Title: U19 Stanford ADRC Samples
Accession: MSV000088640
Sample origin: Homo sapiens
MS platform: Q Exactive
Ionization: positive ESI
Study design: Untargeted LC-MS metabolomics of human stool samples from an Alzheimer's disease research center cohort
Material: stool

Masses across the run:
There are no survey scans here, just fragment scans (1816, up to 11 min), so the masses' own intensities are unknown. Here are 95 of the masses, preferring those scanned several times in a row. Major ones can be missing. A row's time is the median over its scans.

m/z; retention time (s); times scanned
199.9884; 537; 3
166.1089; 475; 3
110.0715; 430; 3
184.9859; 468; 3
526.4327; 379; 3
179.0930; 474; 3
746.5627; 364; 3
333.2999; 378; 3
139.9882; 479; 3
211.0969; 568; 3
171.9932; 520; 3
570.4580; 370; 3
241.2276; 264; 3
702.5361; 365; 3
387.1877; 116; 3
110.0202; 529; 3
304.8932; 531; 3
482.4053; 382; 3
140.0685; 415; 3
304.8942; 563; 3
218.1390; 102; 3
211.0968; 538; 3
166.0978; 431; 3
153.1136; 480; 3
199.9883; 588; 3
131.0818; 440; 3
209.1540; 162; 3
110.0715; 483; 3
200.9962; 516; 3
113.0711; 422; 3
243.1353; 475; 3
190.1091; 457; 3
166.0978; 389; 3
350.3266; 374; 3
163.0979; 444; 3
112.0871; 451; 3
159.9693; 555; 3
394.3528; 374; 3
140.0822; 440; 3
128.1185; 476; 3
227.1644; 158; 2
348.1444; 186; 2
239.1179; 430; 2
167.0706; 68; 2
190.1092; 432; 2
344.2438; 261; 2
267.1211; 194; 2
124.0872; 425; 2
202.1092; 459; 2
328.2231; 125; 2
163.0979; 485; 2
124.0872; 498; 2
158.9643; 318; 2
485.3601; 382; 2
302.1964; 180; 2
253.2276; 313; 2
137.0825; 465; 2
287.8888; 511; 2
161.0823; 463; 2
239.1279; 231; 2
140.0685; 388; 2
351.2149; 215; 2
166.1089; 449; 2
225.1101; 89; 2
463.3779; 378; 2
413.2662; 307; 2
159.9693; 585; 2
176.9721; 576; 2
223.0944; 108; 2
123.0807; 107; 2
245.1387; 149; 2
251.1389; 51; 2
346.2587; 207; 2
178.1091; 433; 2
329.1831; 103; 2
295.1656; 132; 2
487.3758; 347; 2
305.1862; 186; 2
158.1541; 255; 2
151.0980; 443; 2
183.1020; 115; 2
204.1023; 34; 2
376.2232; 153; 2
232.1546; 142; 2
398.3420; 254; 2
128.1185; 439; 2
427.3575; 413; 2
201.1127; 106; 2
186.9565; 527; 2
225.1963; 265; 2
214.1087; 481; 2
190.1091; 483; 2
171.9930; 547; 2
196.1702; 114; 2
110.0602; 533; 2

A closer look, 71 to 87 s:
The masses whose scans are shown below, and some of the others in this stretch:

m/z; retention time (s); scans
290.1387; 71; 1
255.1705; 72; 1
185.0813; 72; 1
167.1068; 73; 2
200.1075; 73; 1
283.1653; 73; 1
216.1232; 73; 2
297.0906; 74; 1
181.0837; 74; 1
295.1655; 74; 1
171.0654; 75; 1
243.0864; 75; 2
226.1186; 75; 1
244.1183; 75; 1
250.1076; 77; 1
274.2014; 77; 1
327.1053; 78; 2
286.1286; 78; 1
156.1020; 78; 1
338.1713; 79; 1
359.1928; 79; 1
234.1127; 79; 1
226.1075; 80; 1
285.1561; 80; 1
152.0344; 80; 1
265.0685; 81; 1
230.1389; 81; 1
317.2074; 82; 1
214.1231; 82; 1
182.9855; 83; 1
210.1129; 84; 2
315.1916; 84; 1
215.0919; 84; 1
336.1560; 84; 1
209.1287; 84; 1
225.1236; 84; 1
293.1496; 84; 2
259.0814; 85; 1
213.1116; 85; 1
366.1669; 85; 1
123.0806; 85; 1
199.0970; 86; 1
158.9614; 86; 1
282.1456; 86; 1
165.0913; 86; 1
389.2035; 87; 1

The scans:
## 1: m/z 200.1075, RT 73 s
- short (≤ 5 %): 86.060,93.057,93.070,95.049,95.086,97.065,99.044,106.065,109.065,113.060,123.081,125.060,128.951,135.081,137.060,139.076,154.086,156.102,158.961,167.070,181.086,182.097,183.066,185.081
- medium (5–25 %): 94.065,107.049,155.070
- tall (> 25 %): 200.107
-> C13H14NO+; most likely C13H13NO as [M+H]+. No structure assigned.
Peaks:
  86.060 C4H8NO+
  93.057 C6H7N+•
  93.070 C7H9+
  94.065 C6H8N+
  95.049 C6H7O+
  95.086 C7H11+
  97.065 C6H9O+
  106.065 C7H8N+ loss of C6H6O
  107.049 C7H7O+ loss of C6H7N
  109.065 C7H9O+ loss of C6H5N
  123.081 C8H11O+ loss of C5H3N
  135.081 C9H11O+ loss of C4H3N
  182.097 C13H12N+ loss of H2O
  200.107 precursor

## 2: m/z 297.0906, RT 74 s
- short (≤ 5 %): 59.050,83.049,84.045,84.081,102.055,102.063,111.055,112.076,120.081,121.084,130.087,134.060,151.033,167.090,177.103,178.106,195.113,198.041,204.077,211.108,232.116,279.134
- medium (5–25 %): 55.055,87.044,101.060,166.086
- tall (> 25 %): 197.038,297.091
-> Tentative formulas, best first: C13H17N2O4S+, score 0.60. The first would be C13H16N2O4S as [M+H]+. Assuming C13H17N2O4S+: fragment formulas: 211.108 C10H15N2O3+, 197.038 C8H9N2O2S+, 195.113 C10H15N2O2+, 177.103 C10H13N2O+, 166.086 C9H12NO2+, 151.033 C7H7N2S+, 134.060 C8H8NO+, 130.087 C6H12NO2+, 120.081 C8H10N+, 112.076 C6H10NO+, 111.055 C5H7N2O+, 102.055 C4H8NO2+, 101.060 C5H9O2+, 87.044 C4H7O2+, 84.081 C5H10N+, 84.045 C4H6NO+, 83.049 C5H7O+, 59.050 C3H7O+, 55.055 C4H7+. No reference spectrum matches.

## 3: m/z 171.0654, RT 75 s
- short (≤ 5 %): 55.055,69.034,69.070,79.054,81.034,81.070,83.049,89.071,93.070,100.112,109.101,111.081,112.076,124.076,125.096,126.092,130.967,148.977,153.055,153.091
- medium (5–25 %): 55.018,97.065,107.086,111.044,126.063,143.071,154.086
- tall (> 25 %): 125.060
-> Ion formula C8H11O4+; adduct and structure open.
Peaks:
  55.018 C3H3O+
  97.065 C6H9O+ loss of C2H2O3
  111.044 C6H7O2+ loss of C2H4O2
  125.060 C7H9O2+ loss of CH2O2
  143.071 C7H11O3+ loss of CO

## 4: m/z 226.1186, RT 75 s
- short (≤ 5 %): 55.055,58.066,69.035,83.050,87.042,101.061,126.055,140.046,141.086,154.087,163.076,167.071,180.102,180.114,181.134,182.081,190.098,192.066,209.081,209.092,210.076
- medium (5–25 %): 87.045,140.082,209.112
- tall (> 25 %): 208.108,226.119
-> C10H16N3O3+; most likely C10H15N3O3 as [M+H]+. No structure assigned.
Ranked candidates for C10H15N3O3 [M+H]+:
  O=C(O)CCCn1nc2n(c1=O)CCCC2: 0.07
  4-[(4-methoxy-6-methylpyrimidin-2-yl)amino]butanoic acid, COc1cc(C)nc(NCCCC(=O)O)n1: 0.07
  none of these: 0.86
Peaks:
  87.045 C4H7O2+
  126.055 C6H8NO2+
  140.082 C6H10N3O+ loss of C4H6O2
  190.098 C10H12N3O+ loss of 2 H2O
  208.108 C10H14N3O2+ loss of H2O
  226.119 precursor

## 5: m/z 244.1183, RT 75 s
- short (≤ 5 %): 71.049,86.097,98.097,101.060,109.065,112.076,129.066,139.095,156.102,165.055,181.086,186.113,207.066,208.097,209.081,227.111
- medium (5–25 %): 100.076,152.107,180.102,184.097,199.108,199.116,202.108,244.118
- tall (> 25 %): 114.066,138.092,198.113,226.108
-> C11H18NO5+; most likely C11H17NO5 as [M+H]+. No structure assigned.
Ranked candidates for C11H17NO5 [M+H]+:
  O=C(O)CCCC(C(=O)O)N1CCCCC1=O (in silico): 0.08
  CC(C)C(NC(=O)CC=CCC(=O)O)C(=O)O (in silico): 0.05
  none of these: 0.87
Peaks:
  86.097 C5H12N+
  100.076 C5H10NO+
  109.065 C7H9O+
  112.076 C6H10NO+
  138.092 C8H12NO+
  152.107 C9H14NO+ loss of C2H4O4
  156.102 C8H14NO2+ loss of C3H4O3
  180.102 C10H14NO2+ loss of CH2O2 + H2O
  184.097 C9H14NO3+ loss of C2H4O2
  198.113 C10H16NO3+ loss of CH2O2
  202.108 C9H16NO4+ loss of C2H2O
  226.108 C11H16NO4+ loss of H2O
  244.118 precursor

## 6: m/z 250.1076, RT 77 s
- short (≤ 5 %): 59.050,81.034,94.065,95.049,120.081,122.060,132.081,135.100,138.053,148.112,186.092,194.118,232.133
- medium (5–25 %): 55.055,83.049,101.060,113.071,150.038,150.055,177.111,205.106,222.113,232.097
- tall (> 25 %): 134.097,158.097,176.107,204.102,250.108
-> Ion formula C13H16NO4+; adduct and structure open.
Peaks:
  55.055 C4H7+
  83.049 C5H7O+
  95.049 C6H7O+
  101.060 C5H9O2+
  134.097 C9H12N+
  148.112 C10H14N+
  150.055 C8H8NO2+
  158.097 C11H12N+ loss of C2H4O4
  176.107 C11H14NO+ loss of C2H2O3
  204.102 C12H14NO2+ loss of CH2O2
  222.113 C12H16NO3+ loss of CO
  232.097 C13H14NO3+ loss of H2O
  250.108 precursor

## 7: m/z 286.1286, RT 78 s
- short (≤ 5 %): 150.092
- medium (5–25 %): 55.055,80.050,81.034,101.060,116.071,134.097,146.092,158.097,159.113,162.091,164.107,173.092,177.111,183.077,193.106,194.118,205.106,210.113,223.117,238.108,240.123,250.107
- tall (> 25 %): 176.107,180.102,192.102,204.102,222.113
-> C13H20NO6+; most likely C13H19NO6 as [M+H]+. No structure assigned.
Peaks:
  55.055 C4H7+
  80.050 C5H6N+
  81.034 C5H5O+
  101.060 C5H9O2+
  116.071 C5H10NO2+
  134.097 C9H12N+
  150.092 C9H12NO+
  158.097 C11H12N+
  162.091 C10H12NO+
  164.107 C10H14NO+
  176.107 C11H14NO+
  180.102 C10H14NO2+
  192.102 C11H14NO2+ loss of C2H6O4
  194.118 C11H16NO2+ loss of C2H4O4
  204.102 C12H14NO2+
  210.113 C11H16NO3+ loss of C2H4O3
  222.113 C12H16NO3+ loss of CH2O2 + H2O
  238.108 C12H16NO4+ loss of CH4O2
  240.123 C12H18NO4+ loss of CH2O2
  250.107 C13H16NO4+ loss of 2 H2O

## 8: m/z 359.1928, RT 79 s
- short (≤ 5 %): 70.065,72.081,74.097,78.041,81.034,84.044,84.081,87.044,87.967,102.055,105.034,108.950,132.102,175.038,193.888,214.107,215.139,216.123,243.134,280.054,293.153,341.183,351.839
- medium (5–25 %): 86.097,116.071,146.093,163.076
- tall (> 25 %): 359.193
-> C15H27N4O6+; most likely C15H26N4O6 as [M+H]+. No structure assigned.
Ranked candidates for C15H26N4O6 [M+H]+:
  Ala-Thr-Ala-Pro, CC(N)C(=O)NC(C(=O)NC(C)C(=O)N1CCCC1C(=O)O)C(C)O: 0.06
  Asp-Lys-Pro, NCCCCC(NC(=O)C(N)CC(=O)O)C(=O)N1CCCC1C(=O)O: 0.06
  none of these: 0.88
Peaks:
  70.065 C4H8N+
  72.081 C4H10N+
  74.097 C4H12N+
  81.034 C5H5O+
  84.044 C4H6NO+
  84.081 C5H10N+
  86.097 C5H12N+
  87.044 C4H7O2+
  102.055 C4H8NO2+
  105.034 C7H5O+
  116.071 C5H10NO2+
  132.102 C6H14NO2+
  146.093 C5H12N3O2+
  163.076 C10H11O2+
  175.038 C8H5N3O2+•
  214.107 C10H16NO4+
  215.139 C10H19N2O3+
  216.123 C10H18NO4+
  243.134 C11H19N2O4+
  341.183 C15H25N4O5+ loss of H2O
  359.193 precursor

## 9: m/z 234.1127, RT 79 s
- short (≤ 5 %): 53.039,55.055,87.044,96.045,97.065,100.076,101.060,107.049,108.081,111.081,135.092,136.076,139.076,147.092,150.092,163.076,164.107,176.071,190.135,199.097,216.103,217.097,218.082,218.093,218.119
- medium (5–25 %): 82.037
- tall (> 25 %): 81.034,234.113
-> Ion formula C13H16NO3+; adduct and structure open.
Peaks:
  81.034 C5H5O+
  234.113 precursor

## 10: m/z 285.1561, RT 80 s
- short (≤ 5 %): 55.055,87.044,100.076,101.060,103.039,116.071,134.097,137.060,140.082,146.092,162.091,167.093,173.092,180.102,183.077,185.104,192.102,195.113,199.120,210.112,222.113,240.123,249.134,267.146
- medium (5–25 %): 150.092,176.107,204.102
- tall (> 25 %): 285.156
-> C12H21N4O4+ fits the precursor's mass; [M+H]+ of C12H20N4O4. Structure not assigned.
Peaks:
  55.055 C4H7+
  87.044 C4H7O2+
  100.076 C5H10NO+
  101.060 C5H9O2+
  103.039 C4H7O3+
  116.071 C5H10NO2+
  134.097 C9H12N+
  137.060 C8H9O2+
  140.082 C6H10N3O+
  146.092 C5H12N3O2+
  150.092 C9H12NO+
  162.091 C10H12NO+
  167.093 C7H11N4O+
  173.092 C7H13N2O3+
  176.107 C11H14NO+
  180.102 C10H14NO2+
  183.077 C8H11N2O3+
  185.104 C7H13N4O2+
  192.102 C11H14NO2+ loss of CH7N3O2
  195.113 C10H15N2O2+ loss of C2H6N2O2
  199.120 C8H15N4O2+ loss of C4H6O2
  210.112 C11H16NO3+ loss of CH5N3O
  249.134 C12H17N4O2+ loss of 2 H2O
  267.146 C12H19N4O3+ loss of H2O
  285.156 precursor

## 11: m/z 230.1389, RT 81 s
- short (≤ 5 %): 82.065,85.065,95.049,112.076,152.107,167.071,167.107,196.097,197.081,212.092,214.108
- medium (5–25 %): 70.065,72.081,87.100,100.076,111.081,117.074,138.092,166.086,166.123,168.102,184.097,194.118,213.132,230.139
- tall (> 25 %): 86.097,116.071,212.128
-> Ion formula C11H20NO4+; adduct and structure open. Class: Carboxylic acids and derivatives.
Peaks:
  70.065 C4H8N+
  72.081 C4H10N+
  85.065 C5H9O+
  86.097 C5H12N+
  100.076 C5H10NO+
  111.081 C7H11O+
  116.071 C5H10NO2+
  138.092 C8H12NO+ loss of C3H8O3
  152.107 C9H14NO+ loss of C2H6O3
  166.086 C9H12NO2+
  166.123 C10H16NO+ loss of CH2O2 + H2O
  167.071 C9H11O3+
  168.102 C9H14NO2+ loss of C2H6O2
  184.097 C9H14NO3+ loss of C2H6O
  194.118 C11H16NO2+ loss of 2 H2O
  212.128 C11H18NO3+ loss of H2O
  230.139 precursor

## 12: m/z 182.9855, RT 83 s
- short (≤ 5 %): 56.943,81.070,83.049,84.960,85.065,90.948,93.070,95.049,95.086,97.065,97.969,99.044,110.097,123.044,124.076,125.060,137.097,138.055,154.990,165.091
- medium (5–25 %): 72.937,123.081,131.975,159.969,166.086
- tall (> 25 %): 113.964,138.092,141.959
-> Reads as inorganic or metal-containing ion.

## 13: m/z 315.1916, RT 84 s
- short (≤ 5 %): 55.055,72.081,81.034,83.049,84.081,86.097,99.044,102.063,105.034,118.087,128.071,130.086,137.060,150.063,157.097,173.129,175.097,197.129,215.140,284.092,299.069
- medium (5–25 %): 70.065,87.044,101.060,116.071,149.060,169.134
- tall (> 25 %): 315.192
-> Tentative composition C15H27N2O5+.
Peaks:
  55.055 C4H7+
  70.065 C4H8N+
  72.081 C4H10N+
  81.034 C5H5O+
  83.049 C5H7O+
  84.081 C5H10N+
  86.097 C5H12N+
  87.044 C4H7O2+
  99.044 C5H7O2+
  101.060 C5H9O2+
  105.034 C7H5O+
  116.071 C5H10NO2+
  118.087 C5H12NO2+
  128.071 C6H10NO2+
  130.086 C6H12NO2+
  137.060 C8H9O2+
  149.060 C9H9O2+
  157.097 C7H13N2O2+
  169.134 C9H17N2O+
  173.129 C8H17N2O2+
  175.097 C8H15O4+
  197.129 C10H17N2O2+
  215.140 C10H19N2O3+
  315.192 precursor

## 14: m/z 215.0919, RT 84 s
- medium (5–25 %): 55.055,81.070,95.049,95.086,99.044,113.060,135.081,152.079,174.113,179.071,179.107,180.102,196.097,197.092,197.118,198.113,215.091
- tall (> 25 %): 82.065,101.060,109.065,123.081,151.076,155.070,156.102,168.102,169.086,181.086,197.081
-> C10H15O5+; most likely C10H14O5 as [M+H]+. No structure assigned.
Peaks:
  55.055 C4H7+
  81.070 C6H9+
  95.049 C6H7O+
  95.086 C7H11+
  99.044 C5H7O2+
  101.060 C5H9O2+
  109.065 C7H9O+
  113.060 C6H9O2+
  123.081 C8H11O+ loss of C2H4O4
  135.081 C9H11O+ loss of CH4O4
  151.076 C9H11O2+ loss of CH2O2 + H2O
  155.070 C8H11O3+ loss of C2H4O2
  169.086 C9H13O3+ loss of CH2O2
  179.071 C10H11O3+ loss of 2 H2O
  197.081 C10H13O4+ loss of H2O
  215.091 precursor

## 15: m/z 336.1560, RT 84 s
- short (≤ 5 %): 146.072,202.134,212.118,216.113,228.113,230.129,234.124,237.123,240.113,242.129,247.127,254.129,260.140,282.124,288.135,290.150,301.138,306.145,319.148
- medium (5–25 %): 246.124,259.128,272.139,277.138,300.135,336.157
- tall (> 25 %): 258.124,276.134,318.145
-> C16H22N3O5+; most likely C16H21N3O5 as [M+H]+. No structure assigned.
Peaks:
  230.129 C13H16N3O+
  246.124 C13H16N3O2+ loss of C3H6O3
  258.124 C14H16N3O2+ loss of C2H6O3
  272.139 C15H18N3O2+ loss of CH2O2 + H2O
  276.134 C14H18N3O3+ loss of C2H4O2
  282.124 C16H16N3O2+ loss of 3 H2O
  300.135 C16H18N3O3+ loss of 2 H2O
  306.145 C15H20N3O4+ loss of CH2O
  318.145 C16H20N3O4+ loss of H2O
  336.157 precursor

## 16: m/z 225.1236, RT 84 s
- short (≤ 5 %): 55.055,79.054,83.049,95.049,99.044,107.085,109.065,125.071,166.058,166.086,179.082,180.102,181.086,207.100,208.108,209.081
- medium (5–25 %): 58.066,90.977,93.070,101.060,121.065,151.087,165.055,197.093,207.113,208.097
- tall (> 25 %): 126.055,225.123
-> Ion formula C11H17N2O3+; adduct and structure open.
Peaks:
  55.055 C4H7+
  58.066 C3H8N+
  79.054 C6H7+
  83.049 C5H7O+
  93.070 C7H9+
  95.049 C6H7O+
  99.044 C5H7O2+
  101.060 C5H9O2+
  107.085 C8H11+
  109.065 C7H9O+
  121.065 C8H9O+
  125.071 C6H9N2O+
  126.055 C6H8NO2+ loss of C5H9NO
  151.087 C8H11N2O+ loss of C3H6O2
  165.055 C9H9O3+ loss of C2H8N2
  166.086 C9H12NO2+ loss of C2H5NO
  179.082 C9H11N2O2+ loss of C2H6O
  180.102 C10H14NO2+ loss of CH3NO
  181.086 C10H13O3+ loss of CH4N2
  197.093 C9H13N2O3+ loss of C2H4
  207.113 C11H15N2O2+ loss of H2O
  208.097 C11H14NO3+ loss of NH3
  225.123 precursor

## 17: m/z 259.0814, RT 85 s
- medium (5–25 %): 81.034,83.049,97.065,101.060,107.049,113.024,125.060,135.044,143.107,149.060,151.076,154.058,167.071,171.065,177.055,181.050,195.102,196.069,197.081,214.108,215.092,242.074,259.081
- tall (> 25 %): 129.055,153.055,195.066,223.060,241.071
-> Ion formula C11H15O7+; adduct and structure open.
Peaks:
  81.034 C5H5O+
  83.049 C5H7O+
  97.065 C6H9O+
  101.060 C5H9O2+
  107.049 C7H7O+
  113.024 C5H5O3+
  125.060 C7H9O2+
  129.055 C6H9O3+
  135.044 C8H7O2+
  143.107 C8H15O2+
  149.060 C9H9O2+
  151.076 C9H11O2+
  153.055 C8H9O3+
  167.071 C9H11O3+ loss of C2H4O4
  171.065 C8H11O4+ loss of C3H4O3
  177.055 C10H9O3+
  181.050 C9H9O4+ loss of C2H6O3
  195.066 C10H11O4+ loss of CH2O2 + H2O
  197.081 C10H13O4+ loss of CH2O3
  215.092 C10H15O5+ loss of CO2
  223.060 C11H11O5+ loss of 2 H2O
  241.071 C11H13O6+ loss of H2O
  259.081 precursor

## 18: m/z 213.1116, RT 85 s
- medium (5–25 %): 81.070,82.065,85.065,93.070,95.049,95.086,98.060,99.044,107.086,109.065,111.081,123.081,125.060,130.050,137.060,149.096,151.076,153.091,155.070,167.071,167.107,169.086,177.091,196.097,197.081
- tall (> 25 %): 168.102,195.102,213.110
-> Losses from the precursor: H2O to 195.102, 2 H2O to 177.091, CH2O2 to 167.107, C2H4O2 to 153.091. Small ions: 149.096 C10H13O+, 125.060 C7H9O2+, 123.081 C8H11O+, 111.081 C7H11O+, 109.065 C7H9O+, 107.086 C8H11+, 99.044 C5H7O2+, 95.086 C7H11+, 95.049 C6H7O+, 93.070 C7H9+, 85.065 C5H9O+, 82.065 C5H8N+, 81.070 C6H9+. No confident formula. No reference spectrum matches.

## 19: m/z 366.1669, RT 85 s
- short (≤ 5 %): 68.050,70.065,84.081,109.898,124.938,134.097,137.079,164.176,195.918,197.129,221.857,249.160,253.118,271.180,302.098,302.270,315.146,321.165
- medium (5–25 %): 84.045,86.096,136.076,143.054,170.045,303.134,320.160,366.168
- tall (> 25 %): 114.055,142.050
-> Tentative formulas, best first: C17H24N3O6+, score 0.78. The first would be C17H23N3O6 as [M+H]+. Assuming C17H24N3O6+: peaks explained: 320.160 C16H22N3O4+, 303.134 C16H19N2O4+, 253.118 C12H17N2O4+, 170.045 C7H8NO4+, 142.050 C6H8NO3+, 136.076 C8H10NO+, 114.055 C5H8NO2+, 86.096 C5H12N+, 84.081 C5H10N+, 84.045 C4H6NO+. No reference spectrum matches.

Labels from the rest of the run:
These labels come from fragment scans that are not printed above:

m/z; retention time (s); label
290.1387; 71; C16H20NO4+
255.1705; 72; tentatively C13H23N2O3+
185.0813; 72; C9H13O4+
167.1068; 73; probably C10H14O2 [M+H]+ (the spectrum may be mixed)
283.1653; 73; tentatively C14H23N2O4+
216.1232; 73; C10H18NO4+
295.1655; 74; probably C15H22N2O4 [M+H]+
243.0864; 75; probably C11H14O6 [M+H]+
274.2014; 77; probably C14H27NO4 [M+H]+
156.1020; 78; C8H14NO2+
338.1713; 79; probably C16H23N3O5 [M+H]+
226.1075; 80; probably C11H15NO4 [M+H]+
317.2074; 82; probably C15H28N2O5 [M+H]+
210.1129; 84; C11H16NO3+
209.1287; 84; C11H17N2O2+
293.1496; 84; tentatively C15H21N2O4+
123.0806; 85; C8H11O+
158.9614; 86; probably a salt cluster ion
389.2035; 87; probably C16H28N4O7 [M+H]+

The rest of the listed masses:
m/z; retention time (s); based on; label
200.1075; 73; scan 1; probably C13H13NO [M+H]+
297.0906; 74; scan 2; no label
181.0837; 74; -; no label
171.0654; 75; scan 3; C8H11O4+
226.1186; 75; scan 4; probably C10H15N3O3 [M+H]+
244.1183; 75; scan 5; probably C11H17NO5 [M+H]+
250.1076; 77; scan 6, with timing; probably [M+H-2H2O]+ of the molecule that gives 286.1286 (C13H19NO6)
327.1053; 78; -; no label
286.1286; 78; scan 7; probably C13H19NO6 [M+H]+
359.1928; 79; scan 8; probably C15H26N4O6 [M+H]+
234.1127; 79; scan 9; C13H16NO3+
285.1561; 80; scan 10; probably C12H20N4O4 [M+H]+
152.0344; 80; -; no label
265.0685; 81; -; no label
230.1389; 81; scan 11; C11H20NO4+
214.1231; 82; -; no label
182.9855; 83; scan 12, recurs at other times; probably an inorganic or metal-containing ion (perhaps background, or a peak's tail)
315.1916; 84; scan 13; tentatively C15H27N2O5+
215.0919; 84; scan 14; probably C10H14O5 [M+H]+
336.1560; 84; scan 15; probably C16H21N3O5 [M+H]+
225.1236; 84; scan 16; C11H17N2O3+
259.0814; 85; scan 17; C11H15O7+
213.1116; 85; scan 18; no label
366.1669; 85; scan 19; no label
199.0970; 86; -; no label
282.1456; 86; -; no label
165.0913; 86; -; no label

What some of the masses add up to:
- At 78 s, 2 masses probably come from one molecule, C13H19NO6: 286.1286 [M+H]+ and 250.1076 [M+H-2H2O]+.